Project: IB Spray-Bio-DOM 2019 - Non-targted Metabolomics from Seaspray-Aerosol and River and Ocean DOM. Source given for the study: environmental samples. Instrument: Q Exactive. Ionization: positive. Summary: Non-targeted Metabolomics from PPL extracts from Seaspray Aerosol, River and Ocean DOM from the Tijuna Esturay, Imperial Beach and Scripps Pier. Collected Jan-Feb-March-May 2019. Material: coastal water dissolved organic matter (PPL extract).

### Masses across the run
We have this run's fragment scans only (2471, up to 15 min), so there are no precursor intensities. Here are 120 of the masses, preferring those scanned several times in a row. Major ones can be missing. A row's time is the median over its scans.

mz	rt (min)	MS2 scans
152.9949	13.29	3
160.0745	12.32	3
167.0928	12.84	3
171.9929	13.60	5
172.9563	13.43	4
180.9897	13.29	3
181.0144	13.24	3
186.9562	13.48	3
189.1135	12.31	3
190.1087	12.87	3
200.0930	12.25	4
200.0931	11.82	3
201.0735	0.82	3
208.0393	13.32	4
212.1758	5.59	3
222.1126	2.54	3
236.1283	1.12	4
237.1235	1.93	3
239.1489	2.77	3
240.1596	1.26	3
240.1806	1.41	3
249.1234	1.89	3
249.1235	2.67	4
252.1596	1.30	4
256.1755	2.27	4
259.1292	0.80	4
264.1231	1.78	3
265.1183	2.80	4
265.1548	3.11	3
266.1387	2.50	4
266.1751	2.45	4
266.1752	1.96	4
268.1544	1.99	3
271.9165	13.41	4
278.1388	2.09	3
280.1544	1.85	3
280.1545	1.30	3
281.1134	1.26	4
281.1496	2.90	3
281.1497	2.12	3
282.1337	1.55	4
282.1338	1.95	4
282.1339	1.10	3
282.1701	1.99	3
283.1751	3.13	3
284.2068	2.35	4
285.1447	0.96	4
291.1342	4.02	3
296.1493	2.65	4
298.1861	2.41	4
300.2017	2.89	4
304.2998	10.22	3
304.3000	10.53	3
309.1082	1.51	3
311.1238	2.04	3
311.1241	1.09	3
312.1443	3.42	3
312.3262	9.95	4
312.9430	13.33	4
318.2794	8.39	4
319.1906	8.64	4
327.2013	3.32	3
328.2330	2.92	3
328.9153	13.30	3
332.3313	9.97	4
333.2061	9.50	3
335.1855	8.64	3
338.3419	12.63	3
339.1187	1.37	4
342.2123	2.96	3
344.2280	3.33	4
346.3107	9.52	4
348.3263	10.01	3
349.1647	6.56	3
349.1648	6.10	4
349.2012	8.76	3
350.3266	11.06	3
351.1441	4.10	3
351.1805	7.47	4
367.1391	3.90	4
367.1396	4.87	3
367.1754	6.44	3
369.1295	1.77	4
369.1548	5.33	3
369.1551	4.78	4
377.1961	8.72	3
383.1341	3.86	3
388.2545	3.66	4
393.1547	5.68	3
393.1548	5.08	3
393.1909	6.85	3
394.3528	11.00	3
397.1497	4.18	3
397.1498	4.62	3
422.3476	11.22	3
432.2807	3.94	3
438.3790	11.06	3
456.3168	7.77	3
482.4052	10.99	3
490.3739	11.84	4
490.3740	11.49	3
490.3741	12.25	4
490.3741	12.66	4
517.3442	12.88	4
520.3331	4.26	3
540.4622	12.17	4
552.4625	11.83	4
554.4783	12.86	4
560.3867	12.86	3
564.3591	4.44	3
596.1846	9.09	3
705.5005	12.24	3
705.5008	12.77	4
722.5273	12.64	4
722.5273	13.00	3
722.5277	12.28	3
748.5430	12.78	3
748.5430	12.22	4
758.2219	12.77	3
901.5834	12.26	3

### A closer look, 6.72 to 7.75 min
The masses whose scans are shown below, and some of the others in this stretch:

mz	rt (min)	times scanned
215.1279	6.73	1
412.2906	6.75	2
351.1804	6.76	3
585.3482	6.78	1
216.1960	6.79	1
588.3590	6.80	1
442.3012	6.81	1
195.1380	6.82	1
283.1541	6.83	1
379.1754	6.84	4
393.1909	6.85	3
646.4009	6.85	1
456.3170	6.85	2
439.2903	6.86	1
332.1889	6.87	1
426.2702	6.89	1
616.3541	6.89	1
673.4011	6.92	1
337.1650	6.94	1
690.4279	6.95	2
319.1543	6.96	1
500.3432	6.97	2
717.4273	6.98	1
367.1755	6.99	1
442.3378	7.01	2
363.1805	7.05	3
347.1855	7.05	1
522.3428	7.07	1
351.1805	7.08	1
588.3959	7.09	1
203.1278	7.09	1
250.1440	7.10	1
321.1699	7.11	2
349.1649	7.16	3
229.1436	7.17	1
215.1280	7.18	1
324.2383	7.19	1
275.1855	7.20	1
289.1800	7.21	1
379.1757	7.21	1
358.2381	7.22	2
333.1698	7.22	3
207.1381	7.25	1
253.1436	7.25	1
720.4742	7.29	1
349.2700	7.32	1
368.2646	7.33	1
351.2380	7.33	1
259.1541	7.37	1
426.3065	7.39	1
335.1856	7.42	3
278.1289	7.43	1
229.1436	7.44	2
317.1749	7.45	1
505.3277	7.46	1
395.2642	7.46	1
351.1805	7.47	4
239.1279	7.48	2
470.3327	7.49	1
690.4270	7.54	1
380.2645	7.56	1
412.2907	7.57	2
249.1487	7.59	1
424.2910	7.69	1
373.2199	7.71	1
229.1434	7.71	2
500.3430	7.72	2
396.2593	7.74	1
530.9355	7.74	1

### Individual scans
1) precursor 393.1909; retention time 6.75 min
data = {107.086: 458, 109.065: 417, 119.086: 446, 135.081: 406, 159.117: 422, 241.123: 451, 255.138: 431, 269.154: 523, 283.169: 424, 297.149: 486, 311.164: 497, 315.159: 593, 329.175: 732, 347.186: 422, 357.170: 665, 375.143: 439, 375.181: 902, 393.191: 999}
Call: Ion C21H29O7+, likely [M+H]+ of C21H28O7; structure open.
Assigned peaks: 107.086 C8H11+; 109.065 C7H9O+; 119.086 C9H11+; 135.081 C9H11O+; 159.117 C12H15+; 241.123 C16H17O2+; 255.138 C17H19O2+; 269.154 C18H21O2+; 283.169 C19H23O2+; 297.149 C19H21O3+; 311.164 C20H23O3+; 315.159 C19H23O4+ (C2H6O3 lost); 329.175 C20H25O4+ (CH2O2 + H2O lost); 347.186 C20H27O5+ (CH2O2 lost); 357.170 C21H25O5+ (2 H2O lost); 375.181 C21H27O6+ (H2O lost); 393.191 C21H29O7+ (precursor)

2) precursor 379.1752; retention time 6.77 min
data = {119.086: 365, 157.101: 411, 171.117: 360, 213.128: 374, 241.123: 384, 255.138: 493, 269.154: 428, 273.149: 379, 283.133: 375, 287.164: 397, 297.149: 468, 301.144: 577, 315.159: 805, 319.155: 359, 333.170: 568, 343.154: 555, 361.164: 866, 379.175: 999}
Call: Ion C20H27O7+, likely [M+H]+ of C20H26O7; structure open.
Assigned peaks: 119.086 C9H11+; 157.101 C12H13+; 171.117 C13H15+; 213.128 C15H17O+; 241.123 C16H17O2+; 255.138 C17H19O2+; 269.154 C18H21O2+; 273.149 C17H21O3+; 283.133 C18H19O3+; 287.164 C18H23O3+ (C2H4O4 lost); 297.149 C19H21O3+; 301.144 C18H21O4+ (C2H6O3 lost); 315.159 C19H23O4+ (CH2O2 + H2O lost); 319.155 C18H23O5+ (C2H4O2 lost); 333.170 C19H25O5+ (CH2O2 lost); 343.154 C20H23O5+ (2 H2O lost); 361.164 C20H25O6+ (H2O lost); 379.175 C20H27O7+ (precursor)

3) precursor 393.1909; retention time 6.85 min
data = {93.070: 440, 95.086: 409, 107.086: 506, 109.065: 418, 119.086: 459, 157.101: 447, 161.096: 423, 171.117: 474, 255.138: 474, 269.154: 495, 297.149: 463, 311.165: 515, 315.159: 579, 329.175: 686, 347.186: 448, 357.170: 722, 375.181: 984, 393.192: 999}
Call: Ion C21H29O7+, likely [M+H]+ of C21H28O7; structure open.
Assigned peaks: 93.070 C7H9+; 95.086 C7H11+; 107.086 C8H11+; 109.065 C7H9O+; 119.086 C9H11+; 157.101 C12H13+; 161.096 C11H13O+; 171.117 C13H15+; 255.138 C17H19O2+; 269.154 C18H21O2+; 297.149 C19H21O3+; 311.165 C20H23O3+; 315.159 C19H23O4+ (C2H6O3 lost); 329.175 C20H25O4+ (CH2O2 + H2O lost); 347.186 C20H27O5+ (CH2O2 lost); 357.170 C21H25O5+ (2 H2O lost); 375.181 C21H27O6+ (H2O lost); 393.192 C21H29O7+ (precursor)

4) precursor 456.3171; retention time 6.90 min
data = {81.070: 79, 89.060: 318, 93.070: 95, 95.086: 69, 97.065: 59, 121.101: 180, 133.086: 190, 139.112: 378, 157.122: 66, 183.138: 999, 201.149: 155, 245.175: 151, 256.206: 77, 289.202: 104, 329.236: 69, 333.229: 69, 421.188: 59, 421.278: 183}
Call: Ion C21H46NO9+, likely [M+NH4]+ of C21H42O9; structure open.
Assigned peaks: 81.070 C6H9+; 89.060 C4H9O2+; 93.070 C7H9+; 95.086 C7H11+; 97.065 C6H9O+; 121.101 C9H13+; 133.086 C6H13O3+; 139.112 C9H15O+; 157.122 C9H17O2+; 183.138 C11H19O2+; 201.149 C11H21O3+; 245.175 C13H25O4+
Ranked candidates for C21H42O9 [M+NH4]+: O=C(CCCCCCCCO)OCCOCCOCCOCCOCCOCCO (in silico) 0.07; O=C(O)CCCCCCCCOCCOCCOCCOCCOCCOCCO (in silico) 0.03; other 0.90

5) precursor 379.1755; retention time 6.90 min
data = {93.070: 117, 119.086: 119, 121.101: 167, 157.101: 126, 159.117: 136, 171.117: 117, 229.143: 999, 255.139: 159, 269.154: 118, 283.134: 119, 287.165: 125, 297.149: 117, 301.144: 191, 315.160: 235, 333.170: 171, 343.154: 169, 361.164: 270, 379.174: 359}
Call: Ion formula C20H27O7+; adduct and structure open.
Assigned peaks: 93.070 C7H9+; 119.086 C9H11+; 121.101 C9H13+; 157.101 C12H13+; 159.117 C12H15+; 171.117 C13H15+; 229.143 C12H21O4+; 255.139 C17H19O2+; 269.154 C18H21O2+; 283.134 C18H19O3+; 287.165 C18H23O3+ (C2H4O4 lost); 297.149 C19H21O3+; 301.144 C18H21O4+ (C2H6O3 lost); 315.160 C19H23O4+ (CH2O2 + H2O lost); 333.170 C19H25O5+ (CH2O2 lost); 343.154 C20H23O5+ (2 H2O lost); 361.164 C20H25O6+ (H2O lost); 379.174 C20H27O7+ (precursor)

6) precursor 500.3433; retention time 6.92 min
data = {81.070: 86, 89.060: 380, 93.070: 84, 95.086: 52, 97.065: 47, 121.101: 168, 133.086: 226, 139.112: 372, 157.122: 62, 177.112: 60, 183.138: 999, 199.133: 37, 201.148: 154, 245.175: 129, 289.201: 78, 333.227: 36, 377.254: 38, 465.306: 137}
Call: Ion C23H50NO10+, likely [M+NH4]+ of C23H46O10; structure open.
Assigned peaks: 81.070 C6H9+; 89.060 C4H9O2+; 93.070 C7H9+; 95.086 C7H11+; 97.065 C6H9O+; 121.101 C9H13+; 133.086 C6H13O3+; 139.112 C9H15O+; 157.122 C9H17O2+; 177.112 C8H17O4+; 183.138 C11H19O2+; 201.148 C11H21O3+; 245.175 C13H25O4+; 465.306 C23H45O9+ (H2O + NH3 lost)

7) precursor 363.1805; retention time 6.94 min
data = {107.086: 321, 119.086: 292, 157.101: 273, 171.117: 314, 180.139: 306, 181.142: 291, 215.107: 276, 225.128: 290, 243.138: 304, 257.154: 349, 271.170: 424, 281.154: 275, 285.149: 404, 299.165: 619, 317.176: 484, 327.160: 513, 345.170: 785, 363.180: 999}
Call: Ion C20H27O6+, likely [M+H]+ of C20H26O6; structure open.
Assigned peaks: 107.086 C8H11+; 119.086 C9H11+; 157.101 C12H13+; 171.117 C13H15+; 215.107 C14H15O2+; 225.128 C16H17O+; 243.138 C16H19O2+; 257.154 C17H21O2+; 271.170 C18H23O2+ (C2H4O4 lost); 281.154 C19H21O2+; 285.149 C18H21O3+ (C2H6O3 lost); 299.165 C19H23O3+ (CH2O2 + H2O lost); 317.176 C19H25O4+ (CH2O2 lost); 327.160 C20H23O4+ (2 H2O lost); 345.170 C20H25O5+ (H2O lost); 363.180 C20H27O6+ (precursor)

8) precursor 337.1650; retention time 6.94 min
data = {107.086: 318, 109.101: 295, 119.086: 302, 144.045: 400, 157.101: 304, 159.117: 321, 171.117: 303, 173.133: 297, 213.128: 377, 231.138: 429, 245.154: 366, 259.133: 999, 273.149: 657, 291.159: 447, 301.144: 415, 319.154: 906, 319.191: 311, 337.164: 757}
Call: Ion C18H25O6+, likely [M+H]+ of C18H24O6; structure open.
Assigned peaks: 107.086 C8H11+; 109.101 C8H13+; 119.086 C9H11+; 157.101 C12H13+; 159.117 C12H15+; 171.117 C13H15+; 173.133 C13H17+; 213.128 C15H17O+; 231.138 C15H19O2+; 245.154 C16H21O2+ (C2H4O4 lost); 259.133 C16H19O3+ (C2H6O3 lost); 273.149 C17H21O3+ (CH2O2 + H2O lost); 291.159 C17H23O4+ (CH2O2 lost); 301.144 C18H21O4+ (2 H2O lost); 319.154 C18H23O5+ (H2O lost); 337.164 C18H25O6+ (precursor)

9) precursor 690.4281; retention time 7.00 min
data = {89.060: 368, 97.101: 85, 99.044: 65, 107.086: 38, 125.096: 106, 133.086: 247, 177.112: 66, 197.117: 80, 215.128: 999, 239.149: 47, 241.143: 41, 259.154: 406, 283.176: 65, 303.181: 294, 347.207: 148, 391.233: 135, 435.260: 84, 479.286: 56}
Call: Ion C31H64NO15+, likely [M+NH4]+ of C31H60O15; structure open.
Assigned peaks: 89.060 C4H9O2+; 97.101 C7H13+; 99.044 C5H7O2+; 125.096 C8H13O+; 133.086 C6H13O3+; 177.112 C8H17O4+; 197.117 C11H17O3+; 215.128 C11H19O4+; 239.149 C10H23O6+; 241.143 C13H21O4+; 259.154 C13H23O5+; 283.176 C12H27O7+; 303.181 C15H27O6+; 347.207 C17H31O7+
Ranked candidates for C31H60O15 [M+NH4]+: O=C(O)CCCCCCCC(=O)OCCOCCOCCOCCOCCOCCOCCOCCOCCOCCOCCO (in silico) 0.20; other 0.80

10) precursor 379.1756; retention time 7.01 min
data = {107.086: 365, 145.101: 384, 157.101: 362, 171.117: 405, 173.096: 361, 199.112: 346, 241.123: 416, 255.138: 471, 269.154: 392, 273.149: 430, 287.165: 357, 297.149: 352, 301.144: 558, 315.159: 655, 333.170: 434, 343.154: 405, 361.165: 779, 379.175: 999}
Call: Ion formula C20H27O7+; adduct and structure open.
Assigned peaks: 107.086 C8H11+; 145.101 C11H13+; 157.101 C12H13+; 171.117 C13H15+; 173.096 C12H13O+; 199.112 C14H15O+; 241.123 C16H17O2+; 255.138 C17H19O2+; 269.154 C18H21O2+; 273.149 C17H21O3+; 287.165 C18H23O3+ (C2H4O4 lost); 297.149 C19H21O3+; 301.144 C18H21O4+ (C2H6O3 lost); 315.159 C19H23O4+ (CH2O2 + H2O lost); 333.170 C19H25O5+ (CH2O2 lost); 343.154 C20H23O5+ (2 H2O lost); 361.165 C20H25O6+ (H2O lost); 379.175 C20H27O7+ (precursor)

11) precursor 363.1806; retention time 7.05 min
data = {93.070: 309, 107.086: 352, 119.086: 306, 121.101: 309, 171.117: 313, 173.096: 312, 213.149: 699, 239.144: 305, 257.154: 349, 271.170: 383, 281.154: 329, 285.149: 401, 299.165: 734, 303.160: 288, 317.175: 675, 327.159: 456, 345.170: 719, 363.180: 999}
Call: Ion C20H27O6+, likely [M+H]+ of C20H26O6; structure open.
Assigned peaks: 93.070 C7H9+; 107.086 C8H11+; 119.086 C9H11+; 121.101 C9H13+; 171.117 C13H15+; 173.096 C12H13O+; 213.149 C12H21O3+; 239.144 C17H19O+; 257.154 C17H21O2+; 271.170 C18H23O2+ (C2H4O4 lost); 281.154 C19H21O2+; 285.149 C18H21O3+ (C2H6O3 lost); 299.165 C19H23O3+ (CH2O2 + H2O lost); 303.160 C18H23O4+ (C2H4O2 lost); 317.175 C19H25O4+ (CH2O2 lost); 327.159 C20H23O4+ (2 H2O lost); 345.170 C20H25O5+ (H2O lost); 363.180 C20H27O6+ (precursor)

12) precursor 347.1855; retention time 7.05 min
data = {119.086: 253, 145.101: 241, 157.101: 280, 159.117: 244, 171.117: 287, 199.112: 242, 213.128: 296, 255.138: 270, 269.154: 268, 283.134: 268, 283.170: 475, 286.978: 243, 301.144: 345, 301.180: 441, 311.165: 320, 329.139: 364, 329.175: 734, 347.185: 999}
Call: Ion formula C20H27O5+; adduct and structure open.
Assigned peaks: 119.086 C9H11+; 145.101 C11H13+; 157.101 C12H13+; 159.117 C12H15+; 171.117 C13H15+; 199.112 C14H15O+; 213.128 C15H17O+; 255.138 C17H19O2+ (C3H8O3 lost); 269.154 C18H21O2+ (C2H6O3 lost); 283.134 C18H19O3+; 283.170 C19H23O2+ (CH2O2 + H2O lost); 301.144 C18H21O4+ (C2H6O lost); 301.180 C19H25O3+ (CH2O2 lost); 311.165 C20H23O3+ (2 H2O lost); 329.175 C20H25O4+ (H2O lost); 347.185 C20H27O5+ (precursor)

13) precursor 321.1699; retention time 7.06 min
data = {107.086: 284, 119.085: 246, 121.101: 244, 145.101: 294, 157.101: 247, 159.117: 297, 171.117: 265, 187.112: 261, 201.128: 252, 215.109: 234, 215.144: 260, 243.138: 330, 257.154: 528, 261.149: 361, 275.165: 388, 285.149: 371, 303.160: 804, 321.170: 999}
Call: Ion C18H25O5+, likely [M+H]+ of C18H24O5; structure open.
Assigned peaks: 107.086 C8H11+; 119.085 C9H11+; 121.101 C9H13+; 145.101 C11H13+; 157.101 C12H13+; 159.117 C12H15+; 171.117 C13H15+; 187.112 C13H15O+; 201.128 C14H17O+; 243.138 C16H19O2+ (C2H6O3 lost); 257.154 C17H21O2+ (CH2O2 + H2O lost); 261.149 C16H21O3+ (C2H4O2 lost); 275.165 C17H23O3+ (CH2O2 lost); 285.149 C18H21O3+ (2 H2O lost); 303.160 C18H23O4+ (H2O lost); 321.170 C18H25O5+ (precursor)

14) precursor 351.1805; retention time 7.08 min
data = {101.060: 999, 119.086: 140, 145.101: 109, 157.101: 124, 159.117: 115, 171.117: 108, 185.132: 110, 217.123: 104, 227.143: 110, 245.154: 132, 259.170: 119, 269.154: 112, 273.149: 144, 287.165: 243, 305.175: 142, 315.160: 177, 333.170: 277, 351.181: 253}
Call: Ion C19H27O6+, likely [M+H]+ of C19H26O6; structure open.
Assigned peaks: 101.060 C5H9O2+; 119.086 C9H11+; 145.101 C11H13+; 157.101 C12H13+; 159.117 C12H15+; 171.117 C13H15+; 185.132 C14H17+; 217.123 C14H17O2+; 227.143 C16H19O+; 245.154 C16H21O2+; 259.170 C17H23O2+ (C2H4O4 lost); 269.154 C18H21O2+; 273.149 C17H21O3+ (C2H6O3 lost); 287.165 C18H23O3+ (CH2O2 + H2O lost); 305.175 C18H25O4+ (CH2O2 lost); 315.160 C19H23O4+ (2 H2O lost); 333.170 C19H25O5+ (H2O lost); 351.181 C19H27O6+ (precursor)

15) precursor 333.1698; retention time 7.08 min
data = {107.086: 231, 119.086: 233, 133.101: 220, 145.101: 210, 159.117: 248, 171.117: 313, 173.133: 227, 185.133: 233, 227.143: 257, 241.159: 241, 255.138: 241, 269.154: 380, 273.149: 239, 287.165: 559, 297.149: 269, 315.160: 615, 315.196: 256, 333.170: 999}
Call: Ion formula C19H25O5+; adduct and structure open.
Assigned peaks: 107.086 C8H11+; 119.086 C9H11+; 133.101 C10H13+; 145.101 C11H13+; 159.117 C12H15+; 171.117 C13H15+; 173.133 C13H17+; 185.133 C14H17+; 227.143 C16H19O+; 241.159 C17H21O+ (C2H4O4 lost); 255.138 C17H19O2+ (C2H6O3 lost); 269.154 C18H21O2+ (CH2O2 + H2O lost); 273.149 C17H21O3+ (C2H4O2 lost); 287.165 C18H23O3+ (CH2O2 lost); 297.149 C19H21O3+ (2 H2O lost); 315.160 C19H23O4+ (H2O lost); 333.170 C19H25O5+ (precursor)

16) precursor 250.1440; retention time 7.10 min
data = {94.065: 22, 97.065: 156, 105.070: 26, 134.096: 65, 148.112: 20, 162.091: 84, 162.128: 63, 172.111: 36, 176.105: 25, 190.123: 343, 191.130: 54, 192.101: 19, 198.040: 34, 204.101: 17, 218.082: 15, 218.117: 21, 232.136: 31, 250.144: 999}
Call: Ion formula C14H20NO3+; adduct and structure open.
Assigned peaks: 94.065 C6H8N+; 97.065 C6H9O+; 105.070 C8H9+; 134.096 C9H12N+; 148.112 C10H14N+; 162.091 C10H12NO+ (C4H8O2 lost); 162.128 C11H16N+ (C3H4O3 lost); 172.111 C12H14N+ (C2H6O3 lost); 190.123 C12H16NO+ (C2H4O2 lost); 191.130 C12H17NO+•; 192.101 C11H14NO2+ (C3H6O lost); 204.101 C12H14NO2+ (C2H6O lost); 218.117 C13H16NO2+ (CH4O lost); 250.144 C14H20NO3+ (precursor)

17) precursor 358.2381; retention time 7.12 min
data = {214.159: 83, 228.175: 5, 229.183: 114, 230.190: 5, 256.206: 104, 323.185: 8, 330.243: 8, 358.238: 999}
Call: Best ion formula, uncertain: C22H32NO3+.
Assigned peaks: 214.159 C15H20N+; 228.175 C16H22N+; 229.183 C16H23N+•; 230.190 C16H24N+; 256.206 C18H26N+; 330.243 C21H32NO2+ (CO lost); 358.238 C22H32NO3+ (precursor)

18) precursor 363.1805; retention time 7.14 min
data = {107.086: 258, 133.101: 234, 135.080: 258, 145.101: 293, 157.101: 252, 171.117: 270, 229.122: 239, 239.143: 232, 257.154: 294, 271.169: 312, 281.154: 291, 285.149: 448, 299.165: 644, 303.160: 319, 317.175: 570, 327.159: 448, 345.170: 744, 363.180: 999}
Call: Ion C20H27O6+, likely [M+H]+ of C20H26O6; structure open.
Assigned peaks: 107.086 C8H11+; 133.101 C10H13+; 135.080 C9H11O+; 145.101 C11H13+; 157.101 C12H13+; 171.117 C13H15+; 229.122 C15H17O2+; 239.143 C17H19O+; 257.154 C17H21O2+; 271.169 C18H23O2+ (C2H4O4 lost); 281.154 C19H21O2+; 285.149 C18H21O3+ (C2H6O3 lost); 299.165 C19H23O3+ (CH2O2 + H2O lost); 303.160 C18H23O4+ (C2H4O2 lost); 317.175 C19H25O4+ (CH2O2 lost); 327.159 C20H23O4+ (2 H2O lost); 345.170 C20H25O5+ (H2O lost); 363.180 C20H27O6+ (precursor)

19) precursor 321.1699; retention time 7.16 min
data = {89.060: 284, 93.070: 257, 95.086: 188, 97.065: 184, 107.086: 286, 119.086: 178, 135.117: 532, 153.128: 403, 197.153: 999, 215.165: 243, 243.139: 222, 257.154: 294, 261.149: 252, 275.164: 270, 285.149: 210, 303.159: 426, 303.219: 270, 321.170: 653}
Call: Ion C18H25O5+, likely [M+H]+ of C18H24O5; structure open.
Assigned peaks: 93.070 C7H9+; 95.086 C7H11+; 97.065 C6H9O+; 107.086 C8H11+; 119.086 C9H11+; 135.117 C10H15+; 153.128 C10H17O+; 197.153 C12H21O2+; 243.139 C16H19O2+ (C2H6O3 lost); 257.154 C17H21O2+ (CH2O2 + H2O lost); 261.149 C16H21O3+ (C2H4O2 lost); 275.164 C17H23O3+ (CH2O2 lost); 285.149 C18H21O3+ (2 H2O lost); 303.159 C18H23O4+ (H2O lost); 321.170 C18H25O5+ (precursor)

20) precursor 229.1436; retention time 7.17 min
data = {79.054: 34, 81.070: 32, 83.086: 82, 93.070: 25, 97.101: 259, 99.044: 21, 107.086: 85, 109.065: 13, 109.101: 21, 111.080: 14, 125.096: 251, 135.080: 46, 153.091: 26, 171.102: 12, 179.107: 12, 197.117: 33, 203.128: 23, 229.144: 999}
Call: Ion formula C12H21O4+; adduct and structure open.
Assigned peaks: 79.054 C6H7+; 81.070 C6H9+; 83.086 C6H11+; 93.070 C7H9+; 97.101 C7H13+; 99.044 C5H7O2+; 107.086 C8H11+; 109.065 C7H9O+; 109.101 C8H13+; 111.080 C7H11O+; 125.096 C8H13O+; 135.080 C9H11O+; 153.091 C9H13O2+ (C3H8O2 lost); 171.102 C9H15O3+ (C3H6O lost); 179.107 C11H15O2+; 197.117 C11H17O3+ (CH4O lost); 203.128 C10H19O4+ (C2H2 lost); 229.144 C12H21O4+ (precursor)

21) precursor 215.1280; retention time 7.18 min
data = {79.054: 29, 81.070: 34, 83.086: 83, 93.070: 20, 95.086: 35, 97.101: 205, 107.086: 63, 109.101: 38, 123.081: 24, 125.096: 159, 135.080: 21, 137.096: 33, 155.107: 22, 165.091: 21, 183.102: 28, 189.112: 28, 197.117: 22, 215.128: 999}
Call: Ion formula C11H19O4+; adduct and structure open.
Assigned peaks: 79.054 C6H7+; 81.070 C6H9+; 83.086 C6H11+; 93.070 C7H9+; 95.086 C7H11+; 97.101 C7H13+; 107.086 C8H11+; 109.101 C8H13+; 123.081 C8H11O+ (C3H8O3 lost); 125.096 C8H13O+ (C3H6O3 lost); 135.080 C9H11O+; 137.096 C9H13O+ (C2H6O3 lost); 155.107 C9H15O2+ (C2H4O2 lost); 165.091 C10H13O2+; 183.102 C10H15O3+ (CH4O lost); 189.112 C9H17O4+ (C2H2 lost); 197.117 C11H17O3+ (H2O lost); 215.128 C11H19O4+ (precursor)

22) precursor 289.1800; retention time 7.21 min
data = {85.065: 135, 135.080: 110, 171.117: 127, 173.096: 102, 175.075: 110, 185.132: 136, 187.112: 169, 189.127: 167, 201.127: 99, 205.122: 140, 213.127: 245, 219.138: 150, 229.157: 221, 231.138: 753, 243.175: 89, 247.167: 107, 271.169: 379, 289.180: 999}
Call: Ion formula C18H25O3+; adduct and structure open.
Assigned peaks: 85.065 C5H9O+; 135.080 C9H11O+; 171.117 C13H15+; 173.096 C12H13O+; 175.075 C11H11O2+; 185.132 C14H17+; 187.112 C13H15O+; 189.127 C13H17O+; 201.127 C14H17O+ (C4H8O2 lost); 205.122 C13H17O2+ (C5H8O lost); 213.127 C15H17O+ (C3H8O2 lost); 219.138 C14H19O2+ (C4H6O lost); 231.138 C15H19O2+ (C3H6O lost); 243.175 C17H23O+ (CH2O2 lost); 271.169 C18H23O2+ (H2O lost); 289.180 C18H25O3+ (precursor)

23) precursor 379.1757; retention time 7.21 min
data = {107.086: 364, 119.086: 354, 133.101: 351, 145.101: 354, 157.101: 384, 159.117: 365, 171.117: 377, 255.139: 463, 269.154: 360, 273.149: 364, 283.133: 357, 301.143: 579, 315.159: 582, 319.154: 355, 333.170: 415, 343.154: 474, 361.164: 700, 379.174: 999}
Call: Ion C20H27O7+, likely [M+H]+ of C20H26O7; structure open.
Assigned peaks: 107.086 C8H11+; 119.086 C9H11+; 133.101 C10H13+; 145.101 C11H13+; 157.101 C12H13+; 159.117 C12H15+; 171.117 C13H15+; 255.139 C17H19O2+; 269.154 C18H21O2+; 273.149 C17H21O3+; 283.133 C18H19O3+; 301.143 C18H21O4+ (C2H6O3 lost); 315.159 C19H23O4+ (CH2O2 + H2O lost); 319.154 C18H23O5+ (C2H4O2 lost); 333.170 C19H25O5+ (CH2O2 lost); 343.154 C20H23O5+ (2 H2O lost); 361.164 C20H25O6+ (H2O lost); 379.174 C20H27O7+ (precursor)

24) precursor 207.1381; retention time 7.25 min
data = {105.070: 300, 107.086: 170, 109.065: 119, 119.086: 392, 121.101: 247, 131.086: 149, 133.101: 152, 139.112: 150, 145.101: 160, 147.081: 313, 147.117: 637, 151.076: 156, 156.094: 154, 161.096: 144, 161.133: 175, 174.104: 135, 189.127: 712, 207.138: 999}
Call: Ion formula C13H19O2+; adduct and structure open.
Assigned peaks: 105.070 C8H9+; 107.086 C8H11+; 109.065 C7H9O+ (C6H10O lost); 119.086 C9H11+ (C4H8O2 lost); 121.101 C9H13+ (C4H6O2 lost); 131.086 C10H11+ (C3H8O2 lost); 133.101 C10H13+ (C3H6O2 lost); 139.112 C9H15O+ (C4H4O lost); 145.101 C11H13+ (C2H6O2 lost); 147.081 C10H11O+ (C3H8O lost); 147.117 C11H15+ (C2H4O2 lost); 151.076 C9H11O2+ (C4H8 lost); 156.094 C12H12+•; 161.096 C11H13O+ (C2H6O lost); 161.133 C12H17+ (CH2O2 lost); 174.104 C12H14O+•; 189.127 C13H17O+ (H2O lost); 207.138 C13H19O2+ (precursor)

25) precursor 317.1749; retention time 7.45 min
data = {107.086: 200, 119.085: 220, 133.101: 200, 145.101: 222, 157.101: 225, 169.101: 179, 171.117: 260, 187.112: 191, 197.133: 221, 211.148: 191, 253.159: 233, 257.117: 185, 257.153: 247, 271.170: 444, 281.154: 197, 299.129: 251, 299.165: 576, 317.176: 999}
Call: Ion formula C19H25O4+; adduct and structure open.
Assigned peaks: 107.086 C8H11+; 119.085 C9H11+; 133.101 C10H13+; 145.101 C11H13+; 157.101 C12H13+; 169.101 C13H13+; 171.117 C13H15+; 187.112 C13H15O+; 197.133 C15H17+; 211.148 C16H19+; 253.159 C18H21O+ (CH2O2 + H2O lost); 257.117 C16H17O3+ (C3H8O lost); 257.153 C17H21O2+ (C2H4O2 lost); 271.170 C18H23O2+ (CH2O2 lost); 281.154 C19H21O2+ (2 H2O lost); 299.165 C19H23O3+ (H2O lost); 317.176 C19H25O4+ (precursor)

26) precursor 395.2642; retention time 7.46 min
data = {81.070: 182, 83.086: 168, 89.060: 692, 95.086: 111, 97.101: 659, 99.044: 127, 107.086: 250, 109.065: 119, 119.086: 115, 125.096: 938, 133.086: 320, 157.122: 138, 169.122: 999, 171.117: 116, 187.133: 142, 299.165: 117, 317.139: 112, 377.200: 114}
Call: Ion C19H39O8+, likely [M+H]+ of C19H38O8; structure open.
Assigned peaks: 81.070 C6H9+; 83.086 C6H11+; 89.060 C4H9O2+; 95.086 C7H11+; 97.101 C7H13+; 99.044 C5H7O2+; 107.086 C8H11+; 109.065 C7H9O+; 119.086 C9H11+; 125.096 C8H13O+; 133.086 C6H13O3+; 157.122 C9H17O2+; 169.122 C10H17O2+; 171.117 C13H15+; 187.133 C10H19O3+

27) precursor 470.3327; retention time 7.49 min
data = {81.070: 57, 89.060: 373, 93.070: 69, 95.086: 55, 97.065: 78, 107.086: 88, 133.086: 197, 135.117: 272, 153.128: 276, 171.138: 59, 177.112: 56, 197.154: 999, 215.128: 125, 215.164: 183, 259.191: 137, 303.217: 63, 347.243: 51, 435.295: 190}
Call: Ion C22H48NO9+, likely [M+NH4]+ of C22H44O9; structure open.
Assigned peaks: 81.070 C6H9+; 89.060 C4H9O2+; 93.070 C7H9+; 95.086 C7H11+; 97.065 C6H9O+; 107.086 C8H11+; 133.086 C6H13O3+; 135.117 C10H15+; 153.128 C10H17O+; 171.138 C10H19O2+; 177.112 C8H17O4+; 197.154 C12H21O2+; 215.128 C11H19O4+; 215.164 C12H23O3+; 435.295 C22H43O8+ (H2O + NH3 lost)
Ranked candidates for C22H44O9 [M+NH4]+: O=C(CCCCCCCCCO)OCCOCCOCCOCCOCCOCCO (in silico) 0.12; other 0.88

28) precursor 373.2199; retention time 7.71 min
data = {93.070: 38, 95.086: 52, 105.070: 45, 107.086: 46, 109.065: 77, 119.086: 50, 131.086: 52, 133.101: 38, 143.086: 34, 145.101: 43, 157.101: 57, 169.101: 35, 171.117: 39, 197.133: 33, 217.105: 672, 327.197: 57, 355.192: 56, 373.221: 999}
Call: Ion C17H34NaO7+, likely [M+Na]+ of C17H34O7; structure open. This ion alone may not settle the call.
Assigned peaks: 93.070 C7H9+; 95.086 C7H11+; 105.070 C8H9+; 107.086 C8H11+; 109.065 C7H9O+; 119.086 C9H11+; 131.086 C10H11+; 133.101 C10H13+; 143.086 C11H11+; 145.101 C11H13+; 157.101 C12H13+; 169.101 C13H13+; 171.117 C13H15+; 197.133 C15H17+; 217.105 C8H18NaO5+; 373.221 C17H34NaO7+ (precursor)

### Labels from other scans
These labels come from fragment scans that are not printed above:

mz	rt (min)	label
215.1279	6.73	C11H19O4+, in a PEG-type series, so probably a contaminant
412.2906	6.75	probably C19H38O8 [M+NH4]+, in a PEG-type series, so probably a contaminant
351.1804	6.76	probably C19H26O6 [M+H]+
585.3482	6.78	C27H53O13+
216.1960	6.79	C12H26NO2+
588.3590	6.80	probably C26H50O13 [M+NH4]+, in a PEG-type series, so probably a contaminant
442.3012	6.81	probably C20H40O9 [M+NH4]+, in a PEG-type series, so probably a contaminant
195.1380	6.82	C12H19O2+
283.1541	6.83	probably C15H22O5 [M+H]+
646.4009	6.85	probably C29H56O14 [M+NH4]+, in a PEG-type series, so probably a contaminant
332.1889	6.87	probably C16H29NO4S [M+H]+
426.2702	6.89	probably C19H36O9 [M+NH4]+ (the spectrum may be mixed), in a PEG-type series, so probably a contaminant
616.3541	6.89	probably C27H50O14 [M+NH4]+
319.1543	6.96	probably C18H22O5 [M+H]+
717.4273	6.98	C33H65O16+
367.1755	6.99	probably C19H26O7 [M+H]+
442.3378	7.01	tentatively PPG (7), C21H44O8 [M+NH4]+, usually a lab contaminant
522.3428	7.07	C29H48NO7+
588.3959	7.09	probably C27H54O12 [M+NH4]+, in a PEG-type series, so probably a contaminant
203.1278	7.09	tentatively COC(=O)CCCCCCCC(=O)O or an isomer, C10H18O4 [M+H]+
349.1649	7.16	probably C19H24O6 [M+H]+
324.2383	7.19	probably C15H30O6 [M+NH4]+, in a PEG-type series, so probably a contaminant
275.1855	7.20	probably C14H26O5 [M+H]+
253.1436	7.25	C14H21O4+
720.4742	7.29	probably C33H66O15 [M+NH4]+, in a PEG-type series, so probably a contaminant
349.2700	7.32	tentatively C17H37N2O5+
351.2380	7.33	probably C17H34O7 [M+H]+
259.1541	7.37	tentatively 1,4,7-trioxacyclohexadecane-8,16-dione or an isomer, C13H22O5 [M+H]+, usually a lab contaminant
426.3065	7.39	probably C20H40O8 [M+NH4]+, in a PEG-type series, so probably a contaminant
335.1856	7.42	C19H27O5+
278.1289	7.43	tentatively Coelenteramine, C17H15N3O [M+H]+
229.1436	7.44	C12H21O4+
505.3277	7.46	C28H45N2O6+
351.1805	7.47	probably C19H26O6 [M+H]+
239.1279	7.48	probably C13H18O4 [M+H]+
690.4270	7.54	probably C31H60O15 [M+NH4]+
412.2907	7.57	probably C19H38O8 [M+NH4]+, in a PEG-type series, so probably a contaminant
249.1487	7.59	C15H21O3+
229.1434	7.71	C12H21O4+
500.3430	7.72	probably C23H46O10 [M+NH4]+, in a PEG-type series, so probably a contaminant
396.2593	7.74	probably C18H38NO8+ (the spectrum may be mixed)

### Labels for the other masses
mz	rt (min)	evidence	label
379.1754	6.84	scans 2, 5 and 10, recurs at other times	probably C20H26O7 [M+H]+ (perhaps background, or a peak's tail)
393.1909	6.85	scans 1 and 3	probably C21H28O7 [M+H]+
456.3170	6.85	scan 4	probably C21H42O9 [M+NH4]+, in a PEG-type series, so probably a contaminant
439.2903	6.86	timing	probably [M+H]+ of the molecule that gives 456.3170 (C21H42O9), in a PEG-type series, so probably a contaminant
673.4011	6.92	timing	probably [M+H]+ of the molecule that gives 690.4279 (C31H60O15), in a PEG-type series, so probably a contaminant
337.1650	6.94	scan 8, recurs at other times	probably C18H24O6 [M+H]+ (perhaps background, or a peak's tail)
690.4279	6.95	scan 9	probably C31H60O15 [M+NH4]+, in a PEG-type series, so probably a contaminant
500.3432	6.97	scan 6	probably C23H46O10 [M+NH4]+, in a PEG-type series, so probably a contaminant
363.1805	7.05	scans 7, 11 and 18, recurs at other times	probably C20H26O6 [M+H]+ (perhaps background, or a peak's tail)
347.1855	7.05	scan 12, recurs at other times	C20H27O5+ (perhaps background, or a peak's tail)
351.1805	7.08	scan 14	probably C19H26O6 [M+H]+
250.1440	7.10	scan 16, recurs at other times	C14H20NO3+ (perhaps background, or a peak's tail)
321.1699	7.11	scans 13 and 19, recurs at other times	probably C18H24O5 [M+H]+ (perhaps background, or a peak's tail)
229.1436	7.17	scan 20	C12H21O4+
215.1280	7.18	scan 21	C11H19O4+
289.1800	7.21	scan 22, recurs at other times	C18H25O3+ (perhaps background, or a peak's tail)
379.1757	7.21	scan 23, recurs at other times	probably C20H26O7 [M+H]+ (perhaps background, or a peak's tail)
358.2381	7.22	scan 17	tentatively C22H32NO3+
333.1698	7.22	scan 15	C19H25O5+
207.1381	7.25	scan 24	C13H19O2+
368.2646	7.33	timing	probably [M+NH4]+ of the molecule that gives 351.2380 (C17H34O7)
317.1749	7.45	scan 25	C19H25O4+
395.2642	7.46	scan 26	probably C19H38O8 [M+H]+
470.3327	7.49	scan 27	probably C22H44O9 [M+NH4]+, in a PEG-type series, so probably a contaminant
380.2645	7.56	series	likely an ethoxylated polymer, one of a series 44.026 Da apart in neutral mass
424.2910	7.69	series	likely an ethoxylated polymer, one of a series 44.026 Da apart in neutral mass
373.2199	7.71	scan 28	probably C17H34O7 [M+Na]+
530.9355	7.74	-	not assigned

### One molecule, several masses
- At 6.85 min, 2 masses probably come from one molecule, C21H42O9, in a PEG-type series, so probably a contaminant: 456.3170 [M+NH4]+ and 439.2903 [M+H]+.
- At 6.95 min, 2 masses probably come from one molecule, C31H60O15, in a PEG-type series, so probably a contaminant: 690.4279 [M+NH4]+ and 673.4011 [M+H]+.
- At 7.33 min, 2 masses probably come from one molecule, C17H34O7: 351.2380 [M+H]+ and 368.2646 [M+NH4]+.